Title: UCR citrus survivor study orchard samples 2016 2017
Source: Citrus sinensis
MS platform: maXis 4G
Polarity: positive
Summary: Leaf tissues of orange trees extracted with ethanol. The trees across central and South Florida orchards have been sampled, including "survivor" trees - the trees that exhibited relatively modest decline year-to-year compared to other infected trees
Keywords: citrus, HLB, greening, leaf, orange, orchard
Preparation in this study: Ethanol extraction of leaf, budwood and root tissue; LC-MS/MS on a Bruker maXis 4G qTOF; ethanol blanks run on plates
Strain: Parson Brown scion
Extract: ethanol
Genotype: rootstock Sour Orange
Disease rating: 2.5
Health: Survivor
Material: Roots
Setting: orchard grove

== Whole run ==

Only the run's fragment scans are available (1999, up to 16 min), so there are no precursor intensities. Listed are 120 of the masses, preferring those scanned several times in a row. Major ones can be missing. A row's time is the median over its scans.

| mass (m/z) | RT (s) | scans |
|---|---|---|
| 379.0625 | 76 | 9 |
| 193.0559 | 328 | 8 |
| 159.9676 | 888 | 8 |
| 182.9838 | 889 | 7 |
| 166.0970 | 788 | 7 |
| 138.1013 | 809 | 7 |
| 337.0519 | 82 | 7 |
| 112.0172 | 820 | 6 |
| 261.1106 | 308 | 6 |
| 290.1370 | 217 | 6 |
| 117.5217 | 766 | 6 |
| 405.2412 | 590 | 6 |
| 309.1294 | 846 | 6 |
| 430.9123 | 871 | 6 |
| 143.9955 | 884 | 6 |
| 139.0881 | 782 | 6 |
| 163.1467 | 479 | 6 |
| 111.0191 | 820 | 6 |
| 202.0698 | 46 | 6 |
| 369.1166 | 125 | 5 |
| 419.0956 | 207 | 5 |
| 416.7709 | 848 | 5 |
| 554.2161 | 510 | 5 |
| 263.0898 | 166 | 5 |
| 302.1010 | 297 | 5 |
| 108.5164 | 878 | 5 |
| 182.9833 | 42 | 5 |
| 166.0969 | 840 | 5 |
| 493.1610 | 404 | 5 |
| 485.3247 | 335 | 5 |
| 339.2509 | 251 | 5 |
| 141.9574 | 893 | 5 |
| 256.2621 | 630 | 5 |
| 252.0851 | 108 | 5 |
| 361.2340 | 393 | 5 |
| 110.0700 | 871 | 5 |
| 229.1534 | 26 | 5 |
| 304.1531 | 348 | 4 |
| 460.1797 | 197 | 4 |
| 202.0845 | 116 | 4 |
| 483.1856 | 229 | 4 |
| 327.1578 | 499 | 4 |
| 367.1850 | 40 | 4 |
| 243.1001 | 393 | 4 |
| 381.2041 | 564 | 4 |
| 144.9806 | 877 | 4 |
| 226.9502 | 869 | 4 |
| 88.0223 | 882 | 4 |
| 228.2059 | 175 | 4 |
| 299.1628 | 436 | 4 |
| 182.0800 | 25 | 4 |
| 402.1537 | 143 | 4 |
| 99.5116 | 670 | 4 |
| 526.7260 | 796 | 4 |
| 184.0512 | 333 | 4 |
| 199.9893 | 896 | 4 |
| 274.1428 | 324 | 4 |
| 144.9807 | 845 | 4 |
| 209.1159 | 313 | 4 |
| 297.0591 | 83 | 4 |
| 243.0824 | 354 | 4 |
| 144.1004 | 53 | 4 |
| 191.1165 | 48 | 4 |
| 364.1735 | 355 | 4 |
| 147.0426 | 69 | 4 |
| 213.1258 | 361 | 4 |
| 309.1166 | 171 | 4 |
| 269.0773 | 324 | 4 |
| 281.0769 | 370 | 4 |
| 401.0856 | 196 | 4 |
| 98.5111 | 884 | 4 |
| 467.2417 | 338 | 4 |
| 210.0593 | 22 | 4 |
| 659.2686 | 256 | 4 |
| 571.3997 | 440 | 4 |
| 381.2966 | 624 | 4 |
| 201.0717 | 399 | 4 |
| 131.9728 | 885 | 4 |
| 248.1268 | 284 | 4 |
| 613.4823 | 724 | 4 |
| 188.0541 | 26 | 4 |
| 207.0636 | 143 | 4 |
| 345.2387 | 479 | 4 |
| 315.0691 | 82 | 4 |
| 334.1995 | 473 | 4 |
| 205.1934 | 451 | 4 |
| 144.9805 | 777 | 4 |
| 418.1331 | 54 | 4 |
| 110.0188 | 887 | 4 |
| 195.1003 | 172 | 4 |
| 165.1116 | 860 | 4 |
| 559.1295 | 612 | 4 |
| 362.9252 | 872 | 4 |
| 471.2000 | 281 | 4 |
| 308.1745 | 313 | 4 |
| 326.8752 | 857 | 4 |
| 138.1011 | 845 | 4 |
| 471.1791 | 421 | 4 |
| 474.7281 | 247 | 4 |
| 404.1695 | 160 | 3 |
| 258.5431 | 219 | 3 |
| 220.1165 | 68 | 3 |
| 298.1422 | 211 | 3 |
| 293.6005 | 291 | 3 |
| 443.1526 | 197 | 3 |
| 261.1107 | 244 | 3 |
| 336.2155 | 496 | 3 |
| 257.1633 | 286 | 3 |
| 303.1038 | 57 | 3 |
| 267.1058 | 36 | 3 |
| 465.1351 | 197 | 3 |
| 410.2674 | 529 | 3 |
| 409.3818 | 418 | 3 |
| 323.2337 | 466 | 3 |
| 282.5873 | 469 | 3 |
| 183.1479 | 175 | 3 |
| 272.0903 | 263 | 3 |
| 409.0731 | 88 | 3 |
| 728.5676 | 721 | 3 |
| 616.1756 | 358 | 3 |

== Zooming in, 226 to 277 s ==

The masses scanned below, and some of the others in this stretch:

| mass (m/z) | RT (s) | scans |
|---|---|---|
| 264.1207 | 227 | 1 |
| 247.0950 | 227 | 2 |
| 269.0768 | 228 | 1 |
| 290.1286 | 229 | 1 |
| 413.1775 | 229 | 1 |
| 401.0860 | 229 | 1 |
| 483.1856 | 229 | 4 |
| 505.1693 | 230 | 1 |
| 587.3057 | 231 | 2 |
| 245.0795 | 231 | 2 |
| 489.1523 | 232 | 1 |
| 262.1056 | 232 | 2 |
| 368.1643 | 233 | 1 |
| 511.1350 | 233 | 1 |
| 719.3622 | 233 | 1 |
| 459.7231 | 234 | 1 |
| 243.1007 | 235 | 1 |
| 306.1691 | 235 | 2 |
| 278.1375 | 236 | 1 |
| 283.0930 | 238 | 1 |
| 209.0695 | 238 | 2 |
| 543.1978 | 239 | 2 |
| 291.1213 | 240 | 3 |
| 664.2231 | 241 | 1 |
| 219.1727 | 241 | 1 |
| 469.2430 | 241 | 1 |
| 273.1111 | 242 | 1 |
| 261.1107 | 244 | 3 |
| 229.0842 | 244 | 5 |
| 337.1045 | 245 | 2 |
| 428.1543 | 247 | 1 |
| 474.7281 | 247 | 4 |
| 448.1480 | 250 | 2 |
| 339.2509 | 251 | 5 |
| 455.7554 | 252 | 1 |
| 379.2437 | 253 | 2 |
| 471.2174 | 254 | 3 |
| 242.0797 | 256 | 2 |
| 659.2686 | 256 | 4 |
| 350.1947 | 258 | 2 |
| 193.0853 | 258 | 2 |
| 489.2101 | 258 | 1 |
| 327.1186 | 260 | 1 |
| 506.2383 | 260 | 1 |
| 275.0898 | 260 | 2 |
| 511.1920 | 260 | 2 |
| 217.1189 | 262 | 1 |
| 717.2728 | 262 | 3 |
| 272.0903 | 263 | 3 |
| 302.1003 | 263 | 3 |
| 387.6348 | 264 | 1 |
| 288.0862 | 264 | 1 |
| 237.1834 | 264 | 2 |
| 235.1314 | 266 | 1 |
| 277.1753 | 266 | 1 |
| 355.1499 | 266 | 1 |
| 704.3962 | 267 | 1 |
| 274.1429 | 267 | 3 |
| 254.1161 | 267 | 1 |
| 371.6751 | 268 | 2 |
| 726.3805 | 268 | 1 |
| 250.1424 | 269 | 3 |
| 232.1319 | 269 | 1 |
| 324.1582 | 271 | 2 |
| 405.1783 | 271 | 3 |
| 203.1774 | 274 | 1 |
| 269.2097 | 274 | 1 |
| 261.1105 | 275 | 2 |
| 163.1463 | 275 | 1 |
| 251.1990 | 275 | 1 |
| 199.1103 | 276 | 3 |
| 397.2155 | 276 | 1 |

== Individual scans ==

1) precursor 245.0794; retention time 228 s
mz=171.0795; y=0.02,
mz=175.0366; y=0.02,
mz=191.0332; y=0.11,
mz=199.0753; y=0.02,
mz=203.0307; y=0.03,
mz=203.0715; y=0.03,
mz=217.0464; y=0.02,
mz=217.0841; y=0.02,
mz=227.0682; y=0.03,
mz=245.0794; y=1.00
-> Assigned ions: 227.0682 C14H11O3+, 217.0841 C13H13O3+, 203.0307 C11H7O4+, 191.0332 C10H7O4+, 175.0366 C10H7O3+, 171.0795 C12H11O+. The ion is C14H13O4+. Class: Coumarins and derivatives. May be an in-source fragment.

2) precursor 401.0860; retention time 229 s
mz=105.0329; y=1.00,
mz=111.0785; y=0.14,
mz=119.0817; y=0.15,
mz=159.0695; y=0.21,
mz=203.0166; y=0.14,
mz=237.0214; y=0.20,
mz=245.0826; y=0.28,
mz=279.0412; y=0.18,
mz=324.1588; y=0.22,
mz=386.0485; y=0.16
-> Ion formula probably C20H17O9+. This ion alone may not settle the call. Much of the strong signal is not assigned to this ion.

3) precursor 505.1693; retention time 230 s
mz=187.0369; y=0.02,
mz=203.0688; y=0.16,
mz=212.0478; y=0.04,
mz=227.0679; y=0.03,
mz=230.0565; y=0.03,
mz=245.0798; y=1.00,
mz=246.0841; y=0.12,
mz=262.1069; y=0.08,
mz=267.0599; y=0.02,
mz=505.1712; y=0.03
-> Ion C23H30NaO11+, likely [M+Na]+ of C23H30O11; structure open. This ion alone may not settle the call.

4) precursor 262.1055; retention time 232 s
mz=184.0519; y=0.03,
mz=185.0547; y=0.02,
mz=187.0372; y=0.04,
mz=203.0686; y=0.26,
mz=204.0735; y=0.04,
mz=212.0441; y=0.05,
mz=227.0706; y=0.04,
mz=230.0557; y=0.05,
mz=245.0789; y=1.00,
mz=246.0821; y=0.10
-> Peaks explained: 245.0789 C14H13O4+, 203.0686 C12H11O3+. The ion is C14H16NO4+.

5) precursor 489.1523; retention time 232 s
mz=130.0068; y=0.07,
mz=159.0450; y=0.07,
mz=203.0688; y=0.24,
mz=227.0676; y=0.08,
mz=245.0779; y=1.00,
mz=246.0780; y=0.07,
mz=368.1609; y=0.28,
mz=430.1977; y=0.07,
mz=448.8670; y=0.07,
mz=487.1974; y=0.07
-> The ion is C28H25O8+. A better scan would help confirm this.

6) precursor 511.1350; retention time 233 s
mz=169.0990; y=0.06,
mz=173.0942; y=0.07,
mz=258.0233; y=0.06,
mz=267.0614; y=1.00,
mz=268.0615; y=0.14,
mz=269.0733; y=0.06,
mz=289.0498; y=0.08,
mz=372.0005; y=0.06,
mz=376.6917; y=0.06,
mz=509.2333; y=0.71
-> Ion formula probably C28H24NaO8+. This ion alone may not settle the call.

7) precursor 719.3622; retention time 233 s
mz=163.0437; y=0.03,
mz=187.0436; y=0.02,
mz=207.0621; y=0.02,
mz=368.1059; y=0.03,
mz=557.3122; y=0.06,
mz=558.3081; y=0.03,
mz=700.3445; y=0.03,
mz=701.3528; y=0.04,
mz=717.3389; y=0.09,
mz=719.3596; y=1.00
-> Ion C36H56NaO13+, likely [M+Na]+ of C36H56O13; structure open. This ion alone may not settle the call.

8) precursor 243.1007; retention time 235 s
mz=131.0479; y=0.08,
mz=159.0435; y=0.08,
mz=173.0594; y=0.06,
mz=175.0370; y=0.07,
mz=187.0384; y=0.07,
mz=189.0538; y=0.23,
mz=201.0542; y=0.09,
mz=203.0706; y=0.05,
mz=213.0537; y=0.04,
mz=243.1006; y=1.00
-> The ion is C15H15O3+. Class: Coumarins and derivatives.

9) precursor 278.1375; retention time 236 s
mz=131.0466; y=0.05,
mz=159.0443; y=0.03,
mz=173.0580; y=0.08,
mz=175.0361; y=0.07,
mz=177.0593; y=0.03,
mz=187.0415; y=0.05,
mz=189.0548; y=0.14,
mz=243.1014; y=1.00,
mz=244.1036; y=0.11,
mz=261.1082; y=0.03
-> Assigned ions: 243.1014 C15H15O3+, 173.0580 C11H9O2+. Ion C15H20NO4+, likely [M+NH4]+ of C15H16O4; structure open.

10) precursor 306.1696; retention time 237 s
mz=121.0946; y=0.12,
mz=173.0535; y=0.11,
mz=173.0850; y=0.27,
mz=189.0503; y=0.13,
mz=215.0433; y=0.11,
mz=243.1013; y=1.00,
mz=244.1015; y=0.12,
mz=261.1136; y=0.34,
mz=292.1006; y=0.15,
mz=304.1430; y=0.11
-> Ion formula probably C17H24NO4+.

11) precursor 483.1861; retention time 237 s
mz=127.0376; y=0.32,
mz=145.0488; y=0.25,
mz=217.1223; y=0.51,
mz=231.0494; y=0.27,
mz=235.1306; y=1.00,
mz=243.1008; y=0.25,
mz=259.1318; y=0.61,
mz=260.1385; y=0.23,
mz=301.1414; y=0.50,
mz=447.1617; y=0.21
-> Elutes with scan 3, and together they fit one molecule, C23H30O11, as [M+Na]+ there and [M+H]+ here. The ion is then C23H31O11+.

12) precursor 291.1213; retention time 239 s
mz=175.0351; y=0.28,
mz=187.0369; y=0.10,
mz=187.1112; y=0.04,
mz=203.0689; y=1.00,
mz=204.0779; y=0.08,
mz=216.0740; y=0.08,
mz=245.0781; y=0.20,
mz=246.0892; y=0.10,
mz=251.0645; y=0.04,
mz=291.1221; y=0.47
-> Tentatively CCOC1c2c(ccc3ccc(=O)oc23)OC(C)(C)C1O (C16H18O5, [M+H]+). A better scan would help confirm this.
Possible structures for C16H18O5 [M+H]+ (probability):
CCOC1c2c(ccc3ccc(=O)oc23)OC(C)(C)C1O, p=66%
none of these, p=34%

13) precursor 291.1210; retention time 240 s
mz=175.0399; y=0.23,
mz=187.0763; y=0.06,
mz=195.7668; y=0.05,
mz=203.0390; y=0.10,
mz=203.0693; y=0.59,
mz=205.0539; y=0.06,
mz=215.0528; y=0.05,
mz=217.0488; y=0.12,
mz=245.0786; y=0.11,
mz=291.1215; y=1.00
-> Peaks explained: 245.0786 C14H13O4+, 217.0488 C12H9O4+, 203.0693 C12H11O3+. Ion C16H19O5+, likely [M+H]+ of C16H18O5; structure open. Class: Coumarins and derivatives.
Possible structures for C16H18O5 [M+H]+ (probability):
CCOC1c2c(ccc3ccc(=O)oc23)OC(C)(C)C1O, p=48%
none of these, p=52%

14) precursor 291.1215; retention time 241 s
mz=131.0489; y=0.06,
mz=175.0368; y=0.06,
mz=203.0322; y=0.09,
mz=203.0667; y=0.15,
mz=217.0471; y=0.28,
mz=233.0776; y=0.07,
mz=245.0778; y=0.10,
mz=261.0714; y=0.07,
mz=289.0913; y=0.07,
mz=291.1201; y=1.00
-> The ion is C16H19O5+. A better scan would help confirm this.

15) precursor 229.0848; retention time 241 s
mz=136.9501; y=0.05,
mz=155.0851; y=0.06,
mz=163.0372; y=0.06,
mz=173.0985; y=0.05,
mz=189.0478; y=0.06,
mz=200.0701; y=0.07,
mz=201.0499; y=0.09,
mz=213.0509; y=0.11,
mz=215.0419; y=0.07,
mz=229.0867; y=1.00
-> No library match. No formula scored well. Low-mass fragments fit 155.0851 C12H11+.

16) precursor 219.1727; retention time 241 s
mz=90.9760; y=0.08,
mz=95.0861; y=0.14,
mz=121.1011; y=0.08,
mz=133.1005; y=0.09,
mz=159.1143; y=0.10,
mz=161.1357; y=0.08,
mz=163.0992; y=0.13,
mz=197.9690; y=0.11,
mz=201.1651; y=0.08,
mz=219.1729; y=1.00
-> Ion formula probably C15H23O+. A better scan would help confirm this.

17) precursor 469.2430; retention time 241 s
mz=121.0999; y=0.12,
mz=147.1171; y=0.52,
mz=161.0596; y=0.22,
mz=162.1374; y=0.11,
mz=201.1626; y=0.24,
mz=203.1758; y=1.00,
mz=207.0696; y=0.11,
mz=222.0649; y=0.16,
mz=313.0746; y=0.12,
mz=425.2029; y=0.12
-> Assigned product ions: 203.1758 C15H23+, 201.1626 C15H21+, 161.0596 C10H9O2+, 121.0999 C9H13+. Ion formula probably C24H37O9+.

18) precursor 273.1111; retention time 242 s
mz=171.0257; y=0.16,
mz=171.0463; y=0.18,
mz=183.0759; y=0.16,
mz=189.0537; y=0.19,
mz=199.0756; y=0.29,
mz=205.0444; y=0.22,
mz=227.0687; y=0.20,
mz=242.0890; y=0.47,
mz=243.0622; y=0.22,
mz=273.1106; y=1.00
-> Fragments: 243.0622 C14H11O4+, 227.0687 C14H11O3+, 189.0537 C11H9O3+. Ion formula probably C16H17O4+.

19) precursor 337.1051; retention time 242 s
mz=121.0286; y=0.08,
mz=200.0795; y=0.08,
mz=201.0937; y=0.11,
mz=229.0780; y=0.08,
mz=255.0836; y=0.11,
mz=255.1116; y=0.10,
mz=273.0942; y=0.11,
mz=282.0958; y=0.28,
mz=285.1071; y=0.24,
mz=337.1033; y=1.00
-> Ion formula probably C18H18NaO5+. This ion alone may not settle the call.

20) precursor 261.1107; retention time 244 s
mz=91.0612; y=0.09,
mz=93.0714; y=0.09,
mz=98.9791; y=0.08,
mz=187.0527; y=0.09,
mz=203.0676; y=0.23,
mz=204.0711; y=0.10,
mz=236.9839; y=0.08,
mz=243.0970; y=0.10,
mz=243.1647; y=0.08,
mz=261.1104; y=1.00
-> The ion is C15H17O4+. A better scan would help confirm this.

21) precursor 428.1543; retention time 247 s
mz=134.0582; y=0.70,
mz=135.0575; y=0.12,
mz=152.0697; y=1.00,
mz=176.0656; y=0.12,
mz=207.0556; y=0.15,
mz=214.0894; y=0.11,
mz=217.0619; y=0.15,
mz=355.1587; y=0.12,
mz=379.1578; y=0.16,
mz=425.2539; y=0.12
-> Ion formula probably C19H26NO10+. A better scan would help confirm this.

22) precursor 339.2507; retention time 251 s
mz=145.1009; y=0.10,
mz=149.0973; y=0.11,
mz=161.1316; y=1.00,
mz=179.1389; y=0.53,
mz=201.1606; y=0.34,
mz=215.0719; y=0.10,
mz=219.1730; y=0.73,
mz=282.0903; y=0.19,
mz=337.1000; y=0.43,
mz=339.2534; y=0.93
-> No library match. No formula scored well. Low-mass fragments fit 161.1316 C12H17+.

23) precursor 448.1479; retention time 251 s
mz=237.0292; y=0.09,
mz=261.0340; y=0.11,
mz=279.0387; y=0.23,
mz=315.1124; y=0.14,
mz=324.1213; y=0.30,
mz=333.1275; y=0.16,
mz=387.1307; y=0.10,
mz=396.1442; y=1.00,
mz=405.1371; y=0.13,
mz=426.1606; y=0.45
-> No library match. No formula scored well. Precursor loses HNCO to 405.1371.

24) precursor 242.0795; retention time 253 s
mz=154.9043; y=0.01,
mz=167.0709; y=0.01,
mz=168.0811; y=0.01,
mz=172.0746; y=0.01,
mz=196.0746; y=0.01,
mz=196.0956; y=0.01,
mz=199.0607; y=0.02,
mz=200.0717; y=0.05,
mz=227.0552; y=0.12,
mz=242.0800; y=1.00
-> Ion formula probably C14H12NO3+. A better scan would help confirm this.

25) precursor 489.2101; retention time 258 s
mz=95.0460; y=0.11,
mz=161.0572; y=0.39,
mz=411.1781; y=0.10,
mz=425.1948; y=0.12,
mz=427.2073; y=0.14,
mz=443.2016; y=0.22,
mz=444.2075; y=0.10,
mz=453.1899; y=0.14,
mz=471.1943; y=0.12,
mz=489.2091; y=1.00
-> Peaks explained: 453.1899 C26H29O7+, 443.2016 C25H31O7+, 427.2073 C25H31O6+, 161.0572 C10H9O2+. Ion C26H33O9+, likely [M+H]+ of C26H32O9; structure open.
Possible structures for C26H32O9 [M+H]+ (probability):
CC1(C)OC(CC(=O)O)C2(CO)C1CC(=O)C1(C)C2CCC2(C)C(c3ccoc3)OC(=O)C3OC321, p=6%
isolimonoic acid, CC1(C)OCC2(C(O)CC(=O)O)C1CC(=O)C1(C)C2CCC2(C)C(c3ccoc3)OC(=O)C3OC321, p=6%
CC1(C)OC(=O)CC(O)C2(C)C1CC(=O)C1(C)C2C(O)CC2(C)C(c3ccoc3)OC(=O)C3OC321, p=5%
none of these, p=83%

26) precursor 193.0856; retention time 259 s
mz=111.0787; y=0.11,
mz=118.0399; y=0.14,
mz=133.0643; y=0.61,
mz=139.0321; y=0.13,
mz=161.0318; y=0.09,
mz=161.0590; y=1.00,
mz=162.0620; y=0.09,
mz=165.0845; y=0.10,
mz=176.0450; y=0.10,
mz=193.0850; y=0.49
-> Peaks explained: 161.0590 C10H9O2+, 133.0643 C9H9O+. The ion is C11H13O3+. Class: Phenols.

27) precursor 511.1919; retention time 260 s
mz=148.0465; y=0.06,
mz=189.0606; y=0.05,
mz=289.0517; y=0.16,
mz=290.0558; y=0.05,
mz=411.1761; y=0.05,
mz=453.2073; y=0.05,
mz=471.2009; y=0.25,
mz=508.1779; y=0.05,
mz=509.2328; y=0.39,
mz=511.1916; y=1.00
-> Appears at about the same time as scan 25, and together they fit one molecule, C26H32O9, as [M+H]+ there and [M+Na]+ here. That would make the ion C26H32NaO9+.

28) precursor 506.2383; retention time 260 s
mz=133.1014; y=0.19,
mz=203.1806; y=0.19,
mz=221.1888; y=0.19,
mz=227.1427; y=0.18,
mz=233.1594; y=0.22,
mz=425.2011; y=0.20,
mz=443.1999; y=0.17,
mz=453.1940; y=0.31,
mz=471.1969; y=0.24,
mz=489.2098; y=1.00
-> Elutes with scan 25, and together they fit one molecule, C26H32O9, as [M+H]+ there and [M+NH4]+ here. So this ion is probably C26H36NO9+.

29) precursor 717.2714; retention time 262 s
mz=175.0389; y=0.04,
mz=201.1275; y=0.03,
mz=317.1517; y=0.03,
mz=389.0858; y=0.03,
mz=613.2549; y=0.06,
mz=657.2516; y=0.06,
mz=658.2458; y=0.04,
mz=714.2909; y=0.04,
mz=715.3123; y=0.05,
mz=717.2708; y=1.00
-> Ion formula probably C34H46NaO15+. A better scan would help confirm this.

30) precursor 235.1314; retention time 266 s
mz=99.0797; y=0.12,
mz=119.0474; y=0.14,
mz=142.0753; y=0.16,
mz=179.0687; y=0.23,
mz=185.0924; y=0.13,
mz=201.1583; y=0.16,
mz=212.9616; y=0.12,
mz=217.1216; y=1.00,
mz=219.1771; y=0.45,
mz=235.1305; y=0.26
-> Assigned product ions: 217.1216 C14H17O2+, 179.0687 C10H11O3+. Ion formula probably C14H19O3+.

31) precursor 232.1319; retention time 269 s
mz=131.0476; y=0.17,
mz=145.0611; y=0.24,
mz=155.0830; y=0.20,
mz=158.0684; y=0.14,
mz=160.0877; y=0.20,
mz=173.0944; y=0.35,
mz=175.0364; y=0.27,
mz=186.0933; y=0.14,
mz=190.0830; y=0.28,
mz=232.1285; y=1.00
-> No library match. No formula scored well. Precursor loses C3H6 to 190.0830.

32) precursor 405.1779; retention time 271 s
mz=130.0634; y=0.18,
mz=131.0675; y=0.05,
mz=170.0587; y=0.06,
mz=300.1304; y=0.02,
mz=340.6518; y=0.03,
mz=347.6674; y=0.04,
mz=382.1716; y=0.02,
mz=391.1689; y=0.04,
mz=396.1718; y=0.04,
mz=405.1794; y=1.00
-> Ion C24H25N2O4+, likely [M+H]+ of C24H24N2O4; structure open. A better scan would help confirm this.

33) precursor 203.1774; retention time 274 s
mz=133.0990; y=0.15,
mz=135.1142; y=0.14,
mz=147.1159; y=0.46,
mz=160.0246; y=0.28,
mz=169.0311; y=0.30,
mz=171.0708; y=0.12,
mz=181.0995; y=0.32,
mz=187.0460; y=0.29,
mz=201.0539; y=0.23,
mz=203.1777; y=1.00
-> The ion is C15H23+. A better scan would help confirm this.

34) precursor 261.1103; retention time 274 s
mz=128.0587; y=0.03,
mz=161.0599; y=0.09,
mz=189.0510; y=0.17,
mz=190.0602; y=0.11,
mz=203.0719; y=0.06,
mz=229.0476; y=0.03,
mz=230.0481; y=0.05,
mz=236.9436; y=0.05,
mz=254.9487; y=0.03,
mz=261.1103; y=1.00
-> The ion is C15H17O4+. A better scan would help confirm this.

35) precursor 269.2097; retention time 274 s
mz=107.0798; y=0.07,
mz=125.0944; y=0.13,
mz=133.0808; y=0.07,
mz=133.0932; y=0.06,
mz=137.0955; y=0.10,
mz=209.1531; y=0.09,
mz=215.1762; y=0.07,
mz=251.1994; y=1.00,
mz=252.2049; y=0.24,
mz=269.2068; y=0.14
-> Ion formula probably C16H29O3+. A better scan would help confirm this.

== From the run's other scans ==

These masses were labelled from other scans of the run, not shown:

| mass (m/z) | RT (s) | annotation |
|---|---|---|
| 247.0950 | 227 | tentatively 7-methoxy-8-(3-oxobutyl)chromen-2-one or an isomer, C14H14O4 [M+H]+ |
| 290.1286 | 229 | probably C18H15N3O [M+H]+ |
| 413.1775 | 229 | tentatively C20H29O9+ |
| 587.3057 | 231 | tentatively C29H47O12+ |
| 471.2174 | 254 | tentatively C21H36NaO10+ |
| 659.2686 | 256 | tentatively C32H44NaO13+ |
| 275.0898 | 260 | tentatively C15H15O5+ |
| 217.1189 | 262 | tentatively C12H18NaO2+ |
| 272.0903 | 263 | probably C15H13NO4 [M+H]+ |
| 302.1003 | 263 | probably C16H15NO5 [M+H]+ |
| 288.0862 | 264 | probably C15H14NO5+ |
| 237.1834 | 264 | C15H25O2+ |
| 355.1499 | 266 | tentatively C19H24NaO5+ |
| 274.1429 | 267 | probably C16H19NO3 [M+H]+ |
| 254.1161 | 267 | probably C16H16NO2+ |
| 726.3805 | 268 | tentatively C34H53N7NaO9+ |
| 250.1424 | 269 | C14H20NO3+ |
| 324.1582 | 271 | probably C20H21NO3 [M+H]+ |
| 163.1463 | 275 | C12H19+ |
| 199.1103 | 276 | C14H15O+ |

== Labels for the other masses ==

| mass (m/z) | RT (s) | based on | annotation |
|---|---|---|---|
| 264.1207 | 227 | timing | probably [M+NH4]+ of the molecule that gives 247.0950 (tentatively 7-methoxy-8-(3-oxobutyl)chromen-2-one or an isomer) |
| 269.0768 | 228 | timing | probably [M+Na]+ of the molecule that gives 247.0950 (tentatively 7-methoxy-8-(3-oxobutyl)chromen-2-one or an isomer) |
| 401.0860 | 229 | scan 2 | tentatively C20H17O9+ (the spectrum may be mixed) |
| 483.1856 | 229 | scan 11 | probably C23H30O11 [M+H]+ |
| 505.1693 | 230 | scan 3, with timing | probably [M+Na]+ of the molecule that gives 483.1856 (C23H30O11) |
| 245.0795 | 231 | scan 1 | C14H13O4+ |
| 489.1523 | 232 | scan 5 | probably C28H25O8+ |
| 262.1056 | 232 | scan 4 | C14H16NO4+ |
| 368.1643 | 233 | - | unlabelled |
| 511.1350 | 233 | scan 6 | tentatively C28H24NaO8+ |
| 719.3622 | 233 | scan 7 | probably C36H56O13 [M+Na]+ |
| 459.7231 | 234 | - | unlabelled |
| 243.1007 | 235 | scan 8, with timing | probably [M+H-H2O]+ of the molecule that gives 278.1375 (C15H16O4) |
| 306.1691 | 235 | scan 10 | tentatively C17H24NO4+ |
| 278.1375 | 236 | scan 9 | probably C15H16O4 [M+NH4]+ |
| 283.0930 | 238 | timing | probably [M+Na]+ of the molecule that gives 278.1375 (C15H16O4) |
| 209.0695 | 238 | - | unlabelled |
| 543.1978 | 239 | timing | probably [2M+Na]+ of the molecule that gives 278.1375 (C15H16O4) |
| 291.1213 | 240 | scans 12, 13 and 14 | tentatively CCOC1c2c(ccc3ccc(=O)oc23)OC(C)(C)C1O, C16H18O5 [M+H]+ |
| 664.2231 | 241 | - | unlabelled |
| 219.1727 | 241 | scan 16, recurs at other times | tentatively C15H23O+ (perhaps background, or a peak's tail) |
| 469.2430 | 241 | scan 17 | tentatively C24H37O9+ |
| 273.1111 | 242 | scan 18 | tentatively C16H17O4+ |
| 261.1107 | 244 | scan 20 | probably C15H17O4+ |
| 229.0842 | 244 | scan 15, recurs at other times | unlabelled (perhaps background, or a peak's tail) |
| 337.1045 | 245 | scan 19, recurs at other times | tentatively C18H18NaO5+ (perhaps background, or a peak's tail) |
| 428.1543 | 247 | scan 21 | tentatively C19H26NO10+ |
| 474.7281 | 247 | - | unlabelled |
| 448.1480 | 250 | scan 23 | unlabelled |
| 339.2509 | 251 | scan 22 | unlabelled |
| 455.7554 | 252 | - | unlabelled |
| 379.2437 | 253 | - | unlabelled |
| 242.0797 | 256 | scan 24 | tentatively C14H12NO3+ |
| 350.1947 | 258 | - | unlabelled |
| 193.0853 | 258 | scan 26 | C11H13O3+ |
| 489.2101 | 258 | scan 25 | probably C26H32O9 [M+H]+ |
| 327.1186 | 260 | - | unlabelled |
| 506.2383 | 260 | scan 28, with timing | probably [M+NH4]+ of the molecule that gives 489.2101 (C26H32O9) |
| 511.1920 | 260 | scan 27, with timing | probably [M+Na]+ of the molecule that gives 489.2101 (C26H32O9) |
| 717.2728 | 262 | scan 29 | tentatively C34H46NaO15+ |
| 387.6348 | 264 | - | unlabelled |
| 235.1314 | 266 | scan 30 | tentatively C14H19O3+ |
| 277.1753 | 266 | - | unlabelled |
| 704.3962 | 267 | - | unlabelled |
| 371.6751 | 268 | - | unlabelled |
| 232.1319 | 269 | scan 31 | unlabelled |
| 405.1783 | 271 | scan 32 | probably C24H24N2O4 [M+H]+ |
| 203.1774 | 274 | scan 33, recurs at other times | probably C15H23+ (perhaps background, or a peak's tail) |
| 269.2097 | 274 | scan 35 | tentatively C16H29O3+ |
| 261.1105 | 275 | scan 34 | probably C15H17O4+ |
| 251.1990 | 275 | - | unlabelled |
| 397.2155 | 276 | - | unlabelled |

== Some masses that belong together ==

- At 227 s, 3 masses probably come from one molecule, tentatively 7-methoxy-8-(3-oxobutyl)chromen-2-one or an isomer (C14H14O4): 247.0950 [M+H]+, 269.0768 [M+Na]+ and 264.1207 [M+NH4]+.
- At 229 s, 2 masses probably come from one molecule, C23H30O11: 483.1856 [M+H]+ and 505.1693 [M+Na]+.
- At 236 s, 4 masses probably come from one molecule, C15H16O4: 278.1375 [M+NH4]+, 283.0930 [M+Na]+, 243.1007 [M+H-H2O]+ and 543.1978 [2M+Na]+.
- At 258 s, 3 masses probably come from one molecule, C26H32O9: 489.2101 [M+H]+, 511.1920 [M+Na]+ and 506.2383 [M+NH4]+.